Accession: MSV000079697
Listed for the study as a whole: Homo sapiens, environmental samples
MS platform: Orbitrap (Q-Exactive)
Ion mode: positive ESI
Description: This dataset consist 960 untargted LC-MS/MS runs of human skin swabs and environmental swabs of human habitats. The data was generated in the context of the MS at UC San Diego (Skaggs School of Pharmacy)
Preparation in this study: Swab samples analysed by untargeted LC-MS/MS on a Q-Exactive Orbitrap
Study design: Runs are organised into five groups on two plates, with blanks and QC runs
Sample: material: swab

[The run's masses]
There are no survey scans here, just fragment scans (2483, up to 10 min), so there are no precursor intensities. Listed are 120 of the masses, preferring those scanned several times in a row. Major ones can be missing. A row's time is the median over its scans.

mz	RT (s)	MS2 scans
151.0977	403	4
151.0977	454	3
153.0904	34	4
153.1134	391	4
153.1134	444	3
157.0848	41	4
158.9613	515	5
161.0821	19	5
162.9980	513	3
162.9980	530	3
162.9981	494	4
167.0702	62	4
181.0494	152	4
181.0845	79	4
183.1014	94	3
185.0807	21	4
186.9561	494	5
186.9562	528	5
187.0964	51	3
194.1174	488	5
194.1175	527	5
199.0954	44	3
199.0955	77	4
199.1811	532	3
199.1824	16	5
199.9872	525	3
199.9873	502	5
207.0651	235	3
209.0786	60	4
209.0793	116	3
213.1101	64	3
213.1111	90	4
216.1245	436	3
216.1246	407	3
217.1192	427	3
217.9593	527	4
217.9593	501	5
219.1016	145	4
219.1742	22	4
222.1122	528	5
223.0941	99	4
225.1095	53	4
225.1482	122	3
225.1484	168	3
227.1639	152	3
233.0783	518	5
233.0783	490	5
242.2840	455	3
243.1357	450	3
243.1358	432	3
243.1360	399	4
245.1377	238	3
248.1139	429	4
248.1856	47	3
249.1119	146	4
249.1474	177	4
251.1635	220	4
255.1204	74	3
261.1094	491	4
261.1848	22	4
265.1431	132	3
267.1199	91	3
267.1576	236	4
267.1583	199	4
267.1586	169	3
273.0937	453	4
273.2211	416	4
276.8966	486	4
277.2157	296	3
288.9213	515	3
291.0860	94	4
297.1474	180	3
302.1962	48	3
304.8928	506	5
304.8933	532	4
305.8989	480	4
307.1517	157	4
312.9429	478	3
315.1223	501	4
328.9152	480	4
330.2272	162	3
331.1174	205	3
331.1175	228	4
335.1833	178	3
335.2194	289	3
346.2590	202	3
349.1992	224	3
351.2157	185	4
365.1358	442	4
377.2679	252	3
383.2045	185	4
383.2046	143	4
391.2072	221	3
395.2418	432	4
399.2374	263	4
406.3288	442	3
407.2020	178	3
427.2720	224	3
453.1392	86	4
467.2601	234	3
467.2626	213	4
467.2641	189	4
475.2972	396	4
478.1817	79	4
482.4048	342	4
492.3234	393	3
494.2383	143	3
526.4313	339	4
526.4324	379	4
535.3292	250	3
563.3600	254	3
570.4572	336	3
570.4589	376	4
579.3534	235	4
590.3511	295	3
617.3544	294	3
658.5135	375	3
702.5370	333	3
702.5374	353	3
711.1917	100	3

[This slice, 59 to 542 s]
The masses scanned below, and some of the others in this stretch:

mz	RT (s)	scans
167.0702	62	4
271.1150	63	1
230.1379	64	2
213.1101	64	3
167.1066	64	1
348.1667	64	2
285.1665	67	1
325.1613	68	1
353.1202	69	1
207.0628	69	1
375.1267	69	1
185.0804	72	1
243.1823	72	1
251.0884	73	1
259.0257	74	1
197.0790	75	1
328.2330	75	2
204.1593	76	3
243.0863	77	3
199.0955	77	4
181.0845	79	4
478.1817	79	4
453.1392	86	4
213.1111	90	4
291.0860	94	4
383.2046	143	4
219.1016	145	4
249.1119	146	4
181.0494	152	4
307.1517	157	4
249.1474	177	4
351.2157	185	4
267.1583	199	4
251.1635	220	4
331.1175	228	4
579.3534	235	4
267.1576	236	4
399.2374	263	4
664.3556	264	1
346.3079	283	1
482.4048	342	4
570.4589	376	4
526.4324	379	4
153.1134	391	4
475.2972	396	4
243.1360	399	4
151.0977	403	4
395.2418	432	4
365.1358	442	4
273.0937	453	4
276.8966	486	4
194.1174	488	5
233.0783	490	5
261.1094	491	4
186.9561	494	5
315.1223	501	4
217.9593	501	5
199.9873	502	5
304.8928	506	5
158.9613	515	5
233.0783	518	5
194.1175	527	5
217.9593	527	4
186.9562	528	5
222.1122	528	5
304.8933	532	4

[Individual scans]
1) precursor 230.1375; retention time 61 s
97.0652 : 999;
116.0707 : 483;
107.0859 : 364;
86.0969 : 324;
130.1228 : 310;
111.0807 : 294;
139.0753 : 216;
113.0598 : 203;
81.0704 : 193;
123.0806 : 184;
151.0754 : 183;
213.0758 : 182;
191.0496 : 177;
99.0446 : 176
Tentative composition C11H20NO4+. (p = 0.79).
Annotated peaks: 81.0704 C6H9+ (loss of C5H11NO4); 97.0652 C6H9O+ (loss of C5H11NO3); 99.0446 C5H7O2+ (loss of C6H13NO2); 107.0859 C8H11+ (loss of C3H9NO4); 111.0807 C7H11O+ (loss of C4H9NO3); 113.0598 C6H9O2+ (loss of C5H11NO2); 139.0753 C8H11O2+ (loss of C3H9NO2); 151.0754 C9H11O2+

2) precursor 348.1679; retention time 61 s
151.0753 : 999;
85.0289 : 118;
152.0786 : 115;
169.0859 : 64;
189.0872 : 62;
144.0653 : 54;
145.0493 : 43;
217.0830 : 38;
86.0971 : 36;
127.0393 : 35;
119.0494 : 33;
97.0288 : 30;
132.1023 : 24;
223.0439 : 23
Small ions: 144.0653 C6H10NO3+, 85.0289 C4H5O2+. Formula: undetermined. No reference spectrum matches.

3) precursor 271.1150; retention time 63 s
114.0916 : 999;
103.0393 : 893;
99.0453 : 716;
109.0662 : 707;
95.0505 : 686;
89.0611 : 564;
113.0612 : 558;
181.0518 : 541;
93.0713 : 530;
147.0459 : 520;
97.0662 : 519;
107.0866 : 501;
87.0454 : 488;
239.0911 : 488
Small ions: 114.0916 C6H12NO+, 103.0393 C4H7O3+. Formula: undetermined. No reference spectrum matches.

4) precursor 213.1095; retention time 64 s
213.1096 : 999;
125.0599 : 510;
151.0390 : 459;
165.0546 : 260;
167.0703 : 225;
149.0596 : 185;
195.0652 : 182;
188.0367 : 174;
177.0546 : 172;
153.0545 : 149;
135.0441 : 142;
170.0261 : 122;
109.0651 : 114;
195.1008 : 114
Tentative composition C9H18NaO4+. This spectrum alone may not be enough to confirm it. Some main peaks are unassigned, so the spectrum may be mixed.

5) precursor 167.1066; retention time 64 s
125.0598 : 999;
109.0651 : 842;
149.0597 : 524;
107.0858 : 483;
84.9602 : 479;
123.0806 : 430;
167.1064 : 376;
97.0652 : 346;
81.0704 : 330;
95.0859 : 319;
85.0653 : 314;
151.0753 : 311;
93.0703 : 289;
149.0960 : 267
Ion C10H15O2+, likely [M+H]+ of C10H14O2; structure open. (p = 0.82).
Annotated peaks: 81.0704 C6H9+ (loss of C4H6O2); 85.0653 C5H9O+ (loss of C5H6O); 93.0703 C7H9+ (loss of C3H6O2); 95.0859 C7H11+ (loss of C3H4O2); 97.0652 C6H9O+ (loss of C4H6O); 107.0858 C8H11+ (loss of C2H4O2); 109.0651 C7H9O+ (loss of C3H6O); 125.0598 C7H9O2+ (loss of C3H6); 151.0753 C9H11O2+ (loss of CH4); 167.1064 C10H15O2+ (precursor)

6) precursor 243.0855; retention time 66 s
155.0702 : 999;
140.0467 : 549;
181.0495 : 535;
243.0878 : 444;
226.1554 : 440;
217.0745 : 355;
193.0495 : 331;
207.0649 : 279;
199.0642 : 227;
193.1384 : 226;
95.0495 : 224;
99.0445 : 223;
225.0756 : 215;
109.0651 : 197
Tentatively 2,3-dihydroxy-1-(4-hydroxy-3,5-dimethoxyphenyl)propan-1-one, COc1cc(C(=O)C(O)CO)cc(OC)c1O (C11H14O6, [M+H]+). (p = 0.55).
Annotated peaks: 95.0495 C6H7O+ (loss of C5H8O5); 99.0445 C5H7O2+ (loss of C6H8O4); 109.0651 C7H9O+ (loss of C4H6O5); 140.0467 C7H8O3+•; 155.0702 C8H11O3+ (loss of C3H4O3); 181.0495 C9H9O4+ (loss of C2H6O2); 193.0495 C10H9O4+; 207.0649 C11H11O4+ (loss of 2 H2O); 225.0756 C11H13O5+ (loss of H2O); 243.0878 C11H15O6+ (precursor)
Structure candidates for C11H14O6 [M+H]+, most likely first: 2,3-dihydroxy-1-(4-hydroxy-3,5-dimethoxyphenyl)propan-1-one, COc1cc(C(=O)C(O)CO)cc(OC)c1O: 0.55; methyl 2-hydroxy-2-(4-hydroxy-3,5-dimethoxyphenyl)acetate, COC(=O)C(O)c1cc(OC)c(O)c(OC)c1: 0.04; syringylglycerol, COc1cc(C(=O)OCCO)cc(OC)c1O: 0.03; not listed: 0.38

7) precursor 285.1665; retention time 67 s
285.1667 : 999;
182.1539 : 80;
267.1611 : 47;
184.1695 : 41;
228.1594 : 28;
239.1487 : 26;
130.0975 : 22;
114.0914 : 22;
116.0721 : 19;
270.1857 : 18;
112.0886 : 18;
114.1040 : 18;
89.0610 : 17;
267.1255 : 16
Small ions: 130.0975 C5H12N3O+. Formula: undetermined. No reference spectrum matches.

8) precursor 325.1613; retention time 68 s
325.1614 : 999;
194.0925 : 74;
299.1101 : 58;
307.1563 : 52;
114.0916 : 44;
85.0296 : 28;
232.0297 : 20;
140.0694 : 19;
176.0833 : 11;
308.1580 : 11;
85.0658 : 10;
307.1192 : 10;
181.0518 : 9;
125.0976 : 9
Tentative composition C15H26NaO6+. This scan alone may not settle the call.

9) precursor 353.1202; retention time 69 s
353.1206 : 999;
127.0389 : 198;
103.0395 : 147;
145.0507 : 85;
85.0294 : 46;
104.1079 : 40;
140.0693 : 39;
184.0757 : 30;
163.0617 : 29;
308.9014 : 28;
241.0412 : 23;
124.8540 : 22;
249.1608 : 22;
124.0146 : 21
Tentative composition C15H22NaO8+. This scan alone may not settle the call. (p = 0.76).
Annotated peaks: 85.0294 C4H5O2+; 103.0395 C4H7O3+; 124.0146 C6H4O3+•; 127.0389 C6H7O3+; 353.1206 C15H22NaO8+ (precursor)

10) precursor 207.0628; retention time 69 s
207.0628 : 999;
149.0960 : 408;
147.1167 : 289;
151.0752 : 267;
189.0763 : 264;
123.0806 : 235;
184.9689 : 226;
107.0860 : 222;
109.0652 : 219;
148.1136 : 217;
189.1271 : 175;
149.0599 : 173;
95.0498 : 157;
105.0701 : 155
Composition C9H12NaO4+; not identified further. Another ion of the same compound would help confirm this.

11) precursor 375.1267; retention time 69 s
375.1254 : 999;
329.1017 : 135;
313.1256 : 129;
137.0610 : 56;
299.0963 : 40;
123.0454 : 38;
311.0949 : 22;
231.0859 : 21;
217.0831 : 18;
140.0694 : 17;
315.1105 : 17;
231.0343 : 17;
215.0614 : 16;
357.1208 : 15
Composition C14H24NaO10+; not identified further. This scan alone may not settle the call.

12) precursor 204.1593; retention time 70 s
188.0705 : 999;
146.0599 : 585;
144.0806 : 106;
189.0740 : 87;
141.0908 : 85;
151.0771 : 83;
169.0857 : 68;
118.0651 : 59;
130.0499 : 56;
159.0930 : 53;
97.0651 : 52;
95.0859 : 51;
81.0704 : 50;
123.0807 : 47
Tentative composition C10H22NO3+. This scan alone may not settle the call. Some main peaks are unassigned, so the spectrum may be mixed.

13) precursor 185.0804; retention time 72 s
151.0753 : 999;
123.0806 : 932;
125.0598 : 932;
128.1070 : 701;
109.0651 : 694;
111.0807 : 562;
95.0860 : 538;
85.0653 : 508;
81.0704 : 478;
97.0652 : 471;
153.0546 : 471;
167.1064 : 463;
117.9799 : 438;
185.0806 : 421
Ion C9H13O4+, likely [M+H]+ of C9H12O4; structure open. (p = 0.75).
Annotated peaks: 81.0704 C6H9+ (loss of C3H4O4); 85.0653 C5H9O+ (loss of C4H4O3); 95.0860 C7H11+ (loss of C2H2O4); 97.0652 C6H9O+ (loss of C3H4O3); 109.0651 C7H9O+ (loss of C2H4O3); 111.0807 C7H11O+ (loss of C2H2O3); 125.0598 C7H9O2+ (loss of C2H4O2); 153.0546 C8H9O3+ (loss of CH4O); 185.0806 C9H13O4+ (precursor)

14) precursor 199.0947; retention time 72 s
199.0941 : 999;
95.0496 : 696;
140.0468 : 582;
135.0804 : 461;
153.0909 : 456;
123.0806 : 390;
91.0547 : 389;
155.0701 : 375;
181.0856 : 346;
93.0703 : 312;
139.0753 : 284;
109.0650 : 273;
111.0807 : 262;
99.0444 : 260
Small ions: 155.0701 C8H11O3+. Formula: undetermined. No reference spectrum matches.

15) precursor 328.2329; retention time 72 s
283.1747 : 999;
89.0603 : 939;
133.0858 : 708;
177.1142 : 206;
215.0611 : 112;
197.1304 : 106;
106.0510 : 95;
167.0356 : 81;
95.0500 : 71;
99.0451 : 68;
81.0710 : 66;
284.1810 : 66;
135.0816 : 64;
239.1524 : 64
Tentative composition C14H34NO7+. (p = 0.90). Likely class: Organooxygen compounds.
Annotated peaks: 89.0603 C4H9O2+; 95.0500 C6H7O+; 133.0858 C6H13O3+; 177.1142 C11H15NO+•; 283.1747 C12H27O7+ (loss of C2H7N)

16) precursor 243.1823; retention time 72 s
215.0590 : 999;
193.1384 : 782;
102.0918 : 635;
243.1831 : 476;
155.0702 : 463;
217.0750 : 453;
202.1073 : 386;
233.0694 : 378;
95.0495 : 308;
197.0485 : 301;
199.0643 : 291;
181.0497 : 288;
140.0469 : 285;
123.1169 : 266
Small ions: 123.1169 C9H15+, 102.0918 C5H12NO+. Formula: undetermined. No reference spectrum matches.

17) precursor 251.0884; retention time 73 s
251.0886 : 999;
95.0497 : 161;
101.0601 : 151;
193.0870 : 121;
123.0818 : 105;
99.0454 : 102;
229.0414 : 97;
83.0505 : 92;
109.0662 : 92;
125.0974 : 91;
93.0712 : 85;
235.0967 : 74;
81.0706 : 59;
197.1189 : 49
Composition C11H16NaO5+; not identified further. Another ion of the same compound would help confirm this.

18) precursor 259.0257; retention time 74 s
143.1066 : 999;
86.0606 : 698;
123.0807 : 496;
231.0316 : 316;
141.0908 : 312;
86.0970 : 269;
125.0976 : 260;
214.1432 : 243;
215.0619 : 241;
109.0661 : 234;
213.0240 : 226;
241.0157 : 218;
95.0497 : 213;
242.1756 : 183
Losses from the precursor: H2O to 241.0157, CO to 231.0316. Small ions: 95.0497 C6H7O+. Formula: undetermined. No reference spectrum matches.

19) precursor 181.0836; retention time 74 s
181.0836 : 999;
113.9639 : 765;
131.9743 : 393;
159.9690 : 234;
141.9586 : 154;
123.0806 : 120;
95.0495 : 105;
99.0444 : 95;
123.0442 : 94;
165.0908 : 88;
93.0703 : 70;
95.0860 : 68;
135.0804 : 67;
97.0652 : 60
Composition C8H14NaO3+; not identified further. Another ion of the same compound would help confirm this. Some main peaks are unassigned, so the spectrum may be mixed.

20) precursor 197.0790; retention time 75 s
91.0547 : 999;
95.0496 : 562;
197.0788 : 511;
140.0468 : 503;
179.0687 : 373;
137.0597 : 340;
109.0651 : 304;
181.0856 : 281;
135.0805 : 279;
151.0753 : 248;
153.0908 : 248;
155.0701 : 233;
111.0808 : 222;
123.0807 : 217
Tentative composition C8H14NaO4+. (p = 0.87).
Annotated peaks: 91.0547 C7H7+; 95.0496 C6H7O+; 109.0651 C7H9O+; 111.0808 C7H11O+ (loss of CH3NaO3); 137.0597 C8H9O2+; 155.0701 C8H11O3+; 179.0687 C8H12NaO3+ (loss of H2O); 197.0788 C8H14NaO4+ (precursor)

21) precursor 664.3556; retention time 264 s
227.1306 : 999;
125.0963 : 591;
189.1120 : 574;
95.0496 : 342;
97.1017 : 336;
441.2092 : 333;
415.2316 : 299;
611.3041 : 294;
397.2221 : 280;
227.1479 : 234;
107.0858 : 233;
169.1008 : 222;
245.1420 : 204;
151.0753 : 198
Tentative composition C31H54NO14+. (p = 0.59).
Annotated peaks: 95.0496 C6H7O+; 97.1017 C7H13+; 107.0858 C8H11+; 151.0753 C9H11O2+; 169.1008 C13H13+; 189.1120 C9H17O4+; 227.1306 C15H17NO+•; 245.1420 C15H19NO2+•; 397.2221 C21H33O7+; 415.2316 C21H35O8+; 611.3041 C31H47O12+ (loss of 2 H2O + NH3)

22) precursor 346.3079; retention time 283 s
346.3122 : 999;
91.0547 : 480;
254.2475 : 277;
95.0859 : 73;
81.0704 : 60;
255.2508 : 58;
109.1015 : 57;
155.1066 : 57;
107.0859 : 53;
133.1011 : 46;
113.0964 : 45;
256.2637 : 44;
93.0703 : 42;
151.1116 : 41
Small ions: 133.1011 C10H13+, 113.0964 C7H13O+, 109.1015 C8H13+, 107.0859 C8H11+, 95.0859 C7H11+, 93.0703 C7H9+, 91.0547 C7H7+, 81.0704 C6H9+. Formula: undetermined. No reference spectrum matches.

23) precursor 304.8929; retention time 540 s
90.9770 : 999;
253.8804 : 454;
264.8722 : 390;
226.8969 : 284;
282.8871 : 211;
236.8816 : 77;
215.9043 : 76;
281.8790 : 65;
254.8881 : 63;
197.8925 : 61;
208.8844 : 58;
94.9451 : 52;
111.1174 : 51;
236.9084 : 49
Reads as inorganic or metal-containing ion. (p = 0.80)

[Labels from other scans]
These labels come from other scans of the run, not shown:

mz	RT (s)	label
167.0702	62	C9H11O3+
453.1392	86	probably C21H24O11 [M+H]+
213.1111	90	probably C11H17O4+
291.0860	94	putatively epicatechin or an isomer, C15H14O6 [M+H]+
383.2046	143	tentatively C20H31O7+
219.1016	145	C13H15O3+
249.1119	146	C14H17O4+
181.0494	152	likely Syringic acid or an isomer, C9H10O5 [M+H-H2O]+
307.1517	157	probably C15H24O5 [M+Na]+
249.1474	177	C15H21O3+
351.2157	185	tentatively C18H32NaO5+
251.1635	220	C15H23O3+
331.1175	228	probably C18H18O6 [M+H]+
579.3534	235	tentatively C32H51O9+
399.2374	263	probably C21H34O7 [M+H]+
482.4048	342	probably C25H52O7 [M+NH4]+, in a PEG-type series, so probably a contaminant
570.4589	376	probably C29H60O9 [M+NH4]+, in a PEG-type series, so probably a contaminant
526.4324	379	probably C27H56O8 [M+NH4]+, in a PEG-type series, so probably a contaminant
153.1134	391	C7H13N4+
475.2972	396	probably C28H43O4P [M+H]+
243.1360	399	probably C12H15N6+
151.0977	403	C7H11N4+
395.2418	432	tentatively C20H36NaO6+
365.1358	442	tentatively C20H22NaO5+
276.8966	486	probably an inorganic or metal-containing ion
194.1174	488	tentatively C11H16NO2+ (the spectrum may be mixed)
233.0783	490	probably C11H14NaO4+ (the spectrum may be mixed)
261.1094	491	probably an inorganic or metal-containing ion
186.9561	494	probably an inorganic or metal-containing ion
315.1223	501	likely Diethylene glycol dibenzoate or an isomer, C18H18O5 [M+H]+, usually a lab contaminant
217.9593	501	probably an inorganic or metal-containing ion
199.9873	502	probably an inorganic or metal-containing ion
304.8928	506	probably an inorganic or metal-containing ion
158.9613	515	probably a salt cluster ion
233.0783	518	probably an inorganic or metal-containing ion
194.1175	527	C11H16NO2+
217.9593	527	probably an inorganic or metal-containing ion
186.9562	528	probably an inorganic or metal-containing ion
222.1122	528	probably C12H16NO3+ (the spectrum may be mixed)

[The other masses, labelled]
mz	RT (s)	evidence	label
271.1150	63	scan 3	not assigned
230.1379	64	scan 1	tentatively C11H20NO4+
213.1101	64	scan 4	tentatively C9H18NaO4+ (the spectrum may be mixed)
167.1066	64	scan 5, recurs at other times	probably C10H14O2 [M+H]+ (perhaps background, or a peak's tail)
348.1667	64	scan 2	not assigned
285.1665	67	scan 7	not assigned
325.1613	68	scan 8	tentatively C15H26NaO6+
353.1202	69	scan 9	tentatively C15H22NaO8+
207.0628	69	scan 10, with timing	probably [M+Na]+ of the molecule that gives 185.0804 (C9H12O4)
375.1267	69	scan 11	probably C14H24NaO10+
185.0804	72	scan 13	probably C9H12O4 [M+H]+
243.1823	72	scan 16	not assigned
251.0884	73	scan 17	probably C11H16NaO5+
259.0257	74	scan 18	not assigned
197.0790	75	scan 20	tentatively C8H14NaO4+
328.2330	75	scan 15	tentatively C14H34NO7+
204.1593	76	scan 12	tentatively C10H22NO3+ (the spectrum may be mixed)
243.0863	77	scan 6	tentatively 2,3-dihydroxy-1-(4-hydroxy-3,5-dimethoxyphenyl)propan-1-one, C11H14O6 [M+H]+
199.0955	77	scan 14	not assigned
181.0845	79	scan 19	probably C8H14NaO3+ (the spectrum may be mixed)
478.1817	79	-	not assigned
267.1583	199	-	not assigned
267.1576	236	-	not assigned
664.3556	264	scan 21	tentatively C31H54NO14+
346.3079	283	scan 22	not assigned
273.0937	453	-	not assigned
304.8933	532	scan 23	probably an inorganic or metal-containing ion

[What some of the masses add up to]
- At 72 s, 2 masses probably come from one molecule, C9H12O4: 185.0804 [M+H]+ and 207.0628 [M+Na]+.